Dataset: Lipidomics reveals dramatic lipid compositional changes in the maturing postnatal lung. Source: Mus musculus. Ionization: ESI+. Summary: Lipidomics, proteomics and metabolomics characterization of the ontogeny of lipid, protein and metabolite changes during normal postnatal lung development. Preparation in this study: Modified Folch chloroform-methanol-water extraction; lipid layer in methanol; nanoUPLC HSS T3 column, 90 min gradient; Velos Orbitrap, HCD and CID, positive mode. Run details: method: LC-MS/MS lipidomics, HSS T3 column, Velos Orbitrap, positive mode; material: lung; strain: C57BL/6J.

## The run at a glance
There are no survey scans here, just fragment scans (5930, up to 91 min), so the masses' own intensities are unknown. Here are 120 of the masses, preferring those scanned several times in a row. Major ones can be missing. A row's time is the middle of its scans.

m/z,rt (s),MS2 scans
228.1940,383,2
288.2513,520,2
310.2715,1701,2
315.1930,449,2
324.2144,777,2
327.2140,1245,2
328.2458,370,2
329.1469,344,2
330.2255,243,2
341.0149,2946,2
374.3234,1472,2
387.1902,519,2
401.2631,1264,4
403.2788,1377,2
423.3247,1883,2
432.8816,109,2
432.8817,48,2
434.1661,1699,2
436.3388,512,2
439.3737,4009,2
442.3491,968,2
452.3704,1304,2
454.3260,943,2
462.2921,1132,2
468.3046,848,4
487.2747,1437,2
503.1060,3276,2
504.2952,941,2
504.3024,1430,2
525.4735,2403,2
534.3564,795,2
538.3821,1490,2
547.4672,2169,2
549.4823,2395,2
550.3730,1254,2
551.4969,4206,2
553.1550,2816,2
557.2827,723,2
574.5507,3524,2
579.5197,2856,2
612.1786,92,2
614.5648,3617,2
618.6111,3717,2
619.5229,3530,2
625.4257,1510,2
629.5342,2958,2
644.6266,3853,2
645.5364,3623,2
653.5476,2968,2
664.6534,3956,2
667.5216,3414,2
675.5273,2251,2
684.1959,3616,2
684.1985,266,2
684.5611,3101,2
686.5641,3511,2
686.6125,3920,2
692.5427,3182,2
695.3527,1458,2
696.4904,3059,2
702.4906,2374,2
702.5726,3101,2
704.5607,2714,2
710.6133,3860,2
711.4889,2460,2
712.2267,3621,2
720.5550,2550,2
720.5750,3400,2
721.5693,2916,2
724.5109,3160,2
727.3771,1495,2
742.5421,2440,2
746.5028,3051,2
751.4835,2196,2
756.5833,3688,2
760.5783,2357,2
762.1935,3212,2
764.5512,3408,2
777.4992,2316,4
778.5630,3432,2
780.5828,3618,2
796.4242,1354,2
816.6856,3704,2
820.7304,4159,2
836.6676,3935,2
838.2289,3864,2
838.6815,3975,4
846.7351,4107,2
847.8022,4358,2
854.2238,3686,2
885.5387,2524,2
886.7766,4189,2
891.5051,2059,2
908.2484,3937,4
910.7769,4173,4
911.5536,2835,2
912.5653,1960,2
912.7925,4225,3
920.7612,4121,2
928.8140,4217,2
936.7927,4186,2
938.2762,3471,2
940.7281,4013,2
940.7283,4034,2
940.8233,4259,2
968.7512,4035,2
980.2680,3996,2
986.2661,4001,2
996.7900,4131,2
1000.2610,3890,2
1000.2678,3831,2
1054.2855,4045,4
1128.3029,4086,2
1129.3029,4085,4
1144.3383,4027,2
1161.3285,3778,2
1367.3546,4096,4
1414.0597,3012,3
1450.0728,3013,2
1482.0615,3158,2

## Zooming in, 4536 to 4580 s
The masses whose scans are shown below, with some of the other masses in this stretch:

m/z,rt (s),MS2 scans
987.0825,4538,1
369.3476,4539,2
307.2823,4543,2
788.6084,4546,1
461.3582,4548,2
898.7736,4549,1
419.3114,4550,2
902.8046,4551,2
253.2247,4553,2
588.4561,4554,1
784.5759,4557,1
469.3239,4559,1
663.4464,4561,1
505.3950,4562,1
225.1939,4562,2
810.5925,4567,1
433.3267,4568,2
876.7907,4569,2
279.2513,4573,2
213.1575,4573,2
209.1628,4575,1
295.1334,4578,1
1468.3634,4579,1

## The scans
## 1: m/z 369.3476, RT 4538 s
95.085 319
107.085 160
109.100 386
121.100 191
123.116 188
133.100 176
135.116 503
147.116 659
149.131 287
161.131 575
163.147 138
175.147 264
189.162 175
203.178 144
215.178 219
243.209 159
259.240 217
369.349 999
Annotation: [M+H-H2O]+ of C27H46O; a weak lead is Cholesterol, CC(C)CCCC(C)C1CCC2C3CC=C4CC(O)CCC4(C)C3CCC12C or something close to it. (p = 0.61). Class: Steroids and steroid derivatives.
Peaks:
  369.349 C27H45+ (precursor)
  259.240 C19H31+
  243.209 C18H27+
  215.178 C16H23+
  203.178 C15H23+
  189.162 C14H21+
  175.147 C13H19+
  163.147 C12H19+
  161.131 C12H17+
  149.131 C11H17+
  147.116 C11H15+
  135.116 C10H15+
  133.100 C10H13+
  123.116 C9H15+
  121.100 C9H13+
  109.100 C8H13+
  107.085 C8H11+
  95.085 C7H11+
Ranked candidates for C27H46O [M+H-H2O]+:
  Cholesterol, CC(C)CCCC(C)C1CCC2C3CC=C4CC(O)CCC4(C)C3CCC12C, p=0.31
  not listed, p=0.69

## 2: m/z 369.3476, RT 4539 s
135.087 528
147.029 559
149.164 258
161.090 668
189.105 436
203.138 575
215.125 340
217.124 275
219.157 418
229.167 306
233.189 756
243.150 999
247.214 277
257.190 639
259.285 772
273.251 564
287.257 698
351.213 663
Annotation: Ion formula C27H45+; adduct and structure open. A better scan would help confirm this. Some main peaks are unassigned, so the spectrum may be mixed.

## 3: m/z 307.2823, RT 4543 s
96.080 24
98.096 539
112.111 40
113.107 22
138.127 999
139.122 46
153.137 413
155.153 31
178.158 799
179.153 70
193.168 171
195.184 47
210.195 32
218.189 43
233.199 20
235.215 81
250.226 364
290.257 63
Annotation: Likely formula C18H34N4 ([M+H]+, ion C18H35N4+). (p = 0.99).
Peaks:
  290.257 C18H32N3+ (loss of NH3)
  250.226 C15H28N3+ (loss of C3H7N)
  235.215 C15H27N2+ (loss of C3H8N2)
  218.189 C15H24N+ (loss of C3H11N3)
  195.184 C12H23N2+
  193.168 C12H21N2+
  179.153 C11H19N2+
  178.158 C12H20N+
  153.137 C9H17N2+
  139.122 C8H15N2+
  138.127 C9H16N+
  112.111 C7H14N+
  98.096 C6H12N+
Ranked candidates for C18H34N4 [M+H]+:
  CC1(C)CC(=NN=C2CC(C)(C)NC(C)(C)C2)CC(C)(C)N1, p=0.22
  CCC1CC(=NN=C2CC(C)(C)NC(C)(C)C2)CC(C)(C)N1, p=0.09
  not listed, p=0.69

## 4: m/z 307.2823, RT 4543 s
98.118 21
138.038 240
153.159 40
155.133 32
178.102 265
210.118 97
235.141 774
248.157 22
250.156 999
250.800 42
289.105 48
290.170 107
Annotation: Ion formula C18H35N4+; adduct and structure open. A better scan would help confirm this. Some main peaks are unassigned, so the spectrum may be mixed.

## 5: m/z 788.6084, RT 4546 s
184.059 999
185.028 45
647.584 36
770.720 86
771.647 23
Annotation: Likely formula C44H86NO8P ([M+H]+, ion C44H87NO8P+). (p = 0.72). Class: Glycerophospholipids.
Peaks:
  184.059 C8H10NO4+

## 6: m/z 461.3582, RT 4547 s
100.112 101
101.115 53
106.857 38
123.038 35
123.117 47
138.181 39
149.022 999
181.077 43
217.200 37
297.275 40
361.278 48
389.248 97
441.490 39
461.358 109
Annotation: Likely formula C29H48O4 ([M+H]+, ion C29H49O4+). (p = 0.86). Class: Benzene and substituted derivatives. A better scan would help confirm this.
Peaks:
  461.358 C29H49O4+ (precursor)
  149.022 C8H5O3+
Ranked candidates for C29H48O4 [M+H]+:
  1-O-decyl 2-O-undecyl benzene-1,2-dicarboxylate, CCCCCCCCCCCOC(=O)c1ccccc1C(=O)OCCCCCCCCCC, p=0.13
  2-henicosoxycarbonylbenzoic acid, CCCCCCCCCCCCCCCCCCCCCOC(=O)c1ccccc1C(=O)O, p=0.08
  not listed, p=0.79

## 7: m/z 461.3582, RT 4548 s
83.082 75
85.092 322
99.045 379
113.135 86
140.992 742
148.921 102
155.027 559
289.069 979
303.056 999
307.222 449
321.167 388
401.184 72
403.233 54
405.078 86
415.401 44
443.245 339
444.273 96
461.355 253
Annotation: Best ion formula, uncertain: C29H49O4+. A better scan would help confirm this. Some main peaks are unassigned, so the spectrum may be mixed.

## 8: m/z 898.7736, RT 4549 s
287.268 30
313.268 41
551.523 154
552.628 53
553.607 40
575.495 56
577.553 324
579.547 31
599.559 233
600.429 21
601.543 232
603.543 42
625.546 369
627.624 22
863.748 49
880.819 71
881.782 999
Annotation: Best ion formula, uncertain: C57H104NO6+.

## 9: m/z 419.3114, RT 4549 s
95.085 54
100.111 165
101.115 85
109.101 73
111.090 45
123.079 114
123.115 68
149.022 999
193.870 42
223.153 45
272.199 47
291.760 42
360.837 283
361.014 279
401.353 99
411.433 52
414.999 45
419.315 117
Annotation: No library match. No confident formula. By mass alone: 123.115 C9H15+, 109.101 C8H13+, 100.111 C6H14N+, 95.085 C7H11+.

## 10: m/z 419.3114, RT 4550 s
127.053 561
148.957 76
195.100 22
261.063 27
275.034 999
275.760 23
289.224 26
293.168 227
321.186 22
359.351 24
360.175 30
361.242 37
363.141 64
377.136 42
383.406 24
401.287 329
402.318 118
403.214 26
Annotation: Best ion formula, uncertain: C26H43O4+. A better scan would help confirm this. Some main peaks are unassigned, so the spectrum may be mixed.

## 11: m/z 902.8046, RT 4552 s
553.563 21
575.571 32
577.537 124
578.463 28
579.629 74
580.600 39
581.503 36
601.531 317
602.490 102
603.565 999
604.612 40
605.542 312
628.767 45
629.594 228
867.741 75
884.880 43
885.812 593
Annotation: Best ion formula, uncertain: C57H108NO6+. (p = 0.86). Class: Glycerolipids. A better scan would help confirm this.
Peaks:
  885.812 C57H107NO5+•
  603.565 C40H75O3+

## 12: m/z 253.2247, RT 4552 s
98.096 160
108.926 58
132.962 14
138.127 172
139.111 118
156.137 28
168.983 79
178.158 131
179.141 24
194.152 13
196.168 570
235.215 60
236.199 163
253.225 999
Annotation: Ion formula C15H29N2O+; adduct and structure open. (p = 0.99).
Peaks:
  253.225 C15H29N2O+ (precursor)
  236.199 C15H26NO+ (loss of NH3)
  235.215 C15H27N2+ (loss of H2O)
  196.168 C12H22NO+ (loss of C3H7N)
  179.141 C12H19O+ (loss of C3H10N2)
  178.158 C12H20N+ (loss of C3H9NO)
  156.137 C9H18NO+ (loss of C6H11N)
  139.111 C9H15O+
  138.127 C9H16N+
  98.096 C6H12N+

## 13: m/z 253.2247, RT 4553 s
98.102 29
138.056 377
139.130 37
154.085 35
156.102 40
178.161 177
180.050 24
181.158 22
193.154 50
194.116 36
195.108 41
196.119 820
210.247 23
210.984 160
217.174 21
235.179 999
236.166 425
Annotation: Ion formula C15H29N2O+; adduct and structure open. A better scan would help confirm this. Some main peaks are unassigned, so the spectrum may be mixed.

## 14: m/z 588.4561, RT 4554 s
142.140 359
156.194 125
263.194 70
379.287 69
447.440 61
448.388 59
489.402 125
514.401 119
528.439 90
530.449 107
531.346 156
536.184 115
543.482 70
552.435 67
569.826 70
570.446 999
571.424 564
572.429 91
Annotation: Best ion formula, uncertain: C36H62NO5+. A better scan would help confirm this.

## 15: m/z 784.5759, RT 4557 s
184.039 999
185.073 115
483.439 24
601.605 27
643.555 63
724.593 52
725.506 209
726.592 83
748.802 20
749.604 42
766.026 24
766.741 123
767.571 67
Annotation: Lipid PC 34:0 (C42H84NO8P, [M+Na]+); chains and positions are not fixed. This ion alone may not settle the call. (p = 0.93).
Peaks:
  725.506 C39H75NaO8P+ (loss of C3H9N)
  184.039 C11H6NO2+

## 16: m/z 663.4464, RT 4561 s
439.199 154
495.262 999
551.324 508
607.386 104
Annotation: [M+H]+ of C42H63O4P; probably Tris(2,4-di-tert-butylphenyl)phosphate, CC(C)(C)c1ccc(OP(=O)(Oc2ccc(C(C)(C)C)cc2C(C)(C)C)Oc2ccc(C(C)(C)C)cc2C(C)(C)C)c(C(C)(C)C)c1 or a near isomer. (p = 0.75). Class: Organic phosphoric acids and derivatives.
Peaks:
  607.386 C38H56O4P+ (loss of C4H8)
  551.324 C34H48O4P+
  495.262 C30H40O4P+
  439.199 C26H32O4P+
Ranked candidates for C42H63O4P [M+H]+:
  Tris(2,4-di-tert-butylphenyl)phosphate, CC(C)(C)c1ccc(OP(=O)(Oc2ccc(C(C)(C)C)cc2C(C)(C)C)Oc2ccc(C(C)(C)C)cc2C(C)(C)C)c(C(C)(C)C)c1, p=0.40
  tris(3,5-ditert-butylphenyl) phosphate, CC(C)(C)c1cc(OP(=O)(Oc2cc(C(C)(C)C)cc(C(C)(C)C)c2)Oc2cc(C(C)(C)C)cc(C(C)(C)C)c2)cc(C(C)(C)C)c1, p=0.04
  not listed, p=0.56

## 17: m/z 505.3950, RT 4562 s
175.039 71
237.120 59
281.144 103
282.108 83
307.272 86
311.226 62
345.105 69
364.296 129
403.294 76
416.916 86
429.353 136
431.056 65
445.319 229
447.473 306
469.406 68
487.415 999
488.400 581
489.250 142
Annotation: Best ion formula, uncertain: C30H53N2O4+. A better scan would help confirm this.

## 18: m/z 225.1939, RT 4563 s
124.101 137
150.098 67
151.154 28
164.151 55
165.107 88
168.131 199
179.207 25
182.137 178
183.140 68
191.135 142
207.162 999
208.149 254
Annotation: Ion formula C13H25N2O+; adduct and structure open. A better scan would help confirm this.

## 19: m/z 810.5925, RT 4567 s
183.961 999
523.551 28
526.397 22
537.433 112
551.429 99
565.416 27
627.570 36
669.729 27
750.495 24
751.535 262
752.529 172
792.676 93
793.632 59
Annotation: Best ion formula, uncertain: C46H85NO8P+. Some main peaks are unassigned, so the spectrum may be mixed.

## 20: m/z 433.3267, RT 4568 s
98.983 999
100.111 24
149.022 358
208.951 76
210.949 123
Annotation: Best ion formula, uncertain: C27H45O4+. Some main peaks are unassigned, so the spectrum may be mixed.

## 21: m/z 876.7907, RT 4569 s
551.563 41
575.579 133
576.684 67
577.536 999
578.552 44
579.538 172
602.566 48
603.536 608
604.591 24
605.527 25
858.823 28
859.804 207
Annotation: Ion formula C55H106NO6+; adduct and structure open. A better scan would help confirm this.

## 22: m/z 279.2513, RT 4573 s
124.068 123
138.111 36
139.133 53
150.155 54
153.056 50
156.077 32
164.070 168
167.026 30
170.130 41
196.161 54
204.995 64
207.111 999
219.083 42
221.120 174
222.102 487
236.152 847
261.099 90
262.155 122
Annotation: Best ion formula, uncertain: C16H31N4+. A better scan would help confirm this. Some main peaks are unassigned, so the spectrum may be mixed.

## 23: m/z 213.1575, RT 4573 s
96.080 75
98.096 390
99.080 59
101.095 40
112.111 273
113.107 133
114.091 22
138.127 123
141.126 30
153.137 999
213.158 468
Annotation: Ion formula C11H21N2O2+; adduct and structure open. (p = 0.99).
Peaks:
  213.158 C11H21N2O2+ (precursor)
  153.137 C9H17N2+ (loss of C2H4O2)
  138.127 C9H16N+ (loss of C2H5NO2)
  113.107 C6H13N2+
  112.111 C7H14N+
  101.095 C6H13O+
  99.080 C6H11O+
  98.096 C6H12N+
  96.080 C6H10N+

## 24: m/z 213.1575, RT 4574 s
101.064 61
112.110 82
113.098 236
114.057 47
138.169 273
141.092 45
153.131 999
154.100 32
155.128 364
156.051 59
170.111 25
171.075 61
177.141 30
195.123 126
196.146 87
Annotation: Ion formula C11H21N2O2+; adduct and structure open. A better scan would help confirm this. Some main peaks are unassigned, so the spectrum may be mixed.

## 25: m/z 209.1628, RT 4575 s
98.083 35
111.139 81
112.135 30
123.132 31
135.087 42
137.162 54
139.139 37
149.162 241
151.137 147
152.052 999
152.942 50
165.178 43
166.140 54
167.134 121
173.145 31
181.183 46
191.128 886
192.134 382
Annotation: Ion formula C12H21N2O+; adduct and structure open. A better scan would help confirm this. Some main peaks are unassigned, so the spectrum may be mixed.

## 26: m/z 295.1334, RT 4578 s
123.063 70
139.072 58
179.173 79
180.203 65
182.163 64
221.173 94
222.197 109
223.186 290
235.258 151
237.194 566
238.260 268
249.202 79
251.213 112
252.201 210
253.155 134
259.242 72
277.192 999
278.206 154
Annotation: Reads as siloxane background ion. A better scan would help confirm this. (p = 0.93)

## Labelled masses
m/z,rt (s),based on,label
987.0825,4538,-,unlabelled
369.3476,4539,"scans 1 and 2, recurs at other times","tentatively Cholesterol or an isomer, C27H46O [M+H-H2O]+ (perhaps background, or a peak's tail)"
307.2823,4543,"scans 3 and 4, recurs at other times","probably C18H34N4 [M+H]+ (perhaps background, or a peak's tail)"
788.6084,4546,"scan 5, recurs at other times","probably C44H86NO8P [M+H]+ (perhaps background, or a peak's tail)"
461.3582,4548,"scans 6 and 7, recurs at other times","probably C29H48O4 [M+H]+ (perhaps background, or a peak's tail)"
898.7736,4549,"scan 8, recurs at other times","tentatively C57H104NO6+ (perhaps background, or a peak's tail)"
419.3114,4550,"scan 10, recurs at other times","tentatively C26H43O4+ (the spectrum may be mixed) (perhaps background, or a peak's tail)"
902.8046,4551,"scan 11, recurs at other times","tentatively C57H108NO6+ (perhaps background, or a peak's tail)"
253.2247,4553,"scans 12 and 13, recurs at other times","C15H29N2O+ (perhaps background, or a peak's tail)"
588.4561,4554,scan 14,tentatively C36H62NO5+
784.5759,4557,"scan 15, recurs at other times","likely PC 34:0, C42H84NO8P [M+Na]+ (perhaps background, or a peak's tail)"
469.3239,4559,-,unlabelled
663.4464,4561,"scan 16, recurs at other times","likely Tris(2,4-di-tert-butylphenyl)phosphate or an isomer, C42H63O4P [M+H]+, usually a lab contaminant (perhaps background, or a peak's tail)"
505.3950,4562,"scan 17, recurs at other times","tentatively C30H53N2O4+ (perhaps background, or a peak's tail)"
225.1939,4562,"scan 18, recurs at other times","probably C13H25N2O+ (perhaps background, or a peak's tail)"
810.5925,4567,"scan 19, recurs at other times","tentatively C46H85NO8P+ (the spectrum may be mixed) (perhaps background, or a peak's tail)"
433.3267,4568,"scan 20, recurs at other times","tentatively C27H45O4+ (the spectrum may be mixed) (perhaps background, or a peak's tail)"
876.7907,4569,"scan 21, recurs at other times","probably C55H106NO6+ (perhaps background, or a peak's tail)"
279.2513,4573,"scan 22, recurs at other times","tentatively C16H31N4+ (the spectrum may be mixed) (perhaps background, or a peak's tail)"
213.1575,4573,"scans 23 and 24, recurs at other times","C11H21N2O2+ (perhaps background, or a peak's tail)"
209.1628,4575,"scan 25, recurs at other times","probably C12H21N2O+ (the spectrum may be mixed) (perhaps background, or a peak's tail)"
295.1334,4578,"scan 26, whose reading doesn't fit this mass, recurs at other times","unlabelled (perhaps background, or a peak's tail)"
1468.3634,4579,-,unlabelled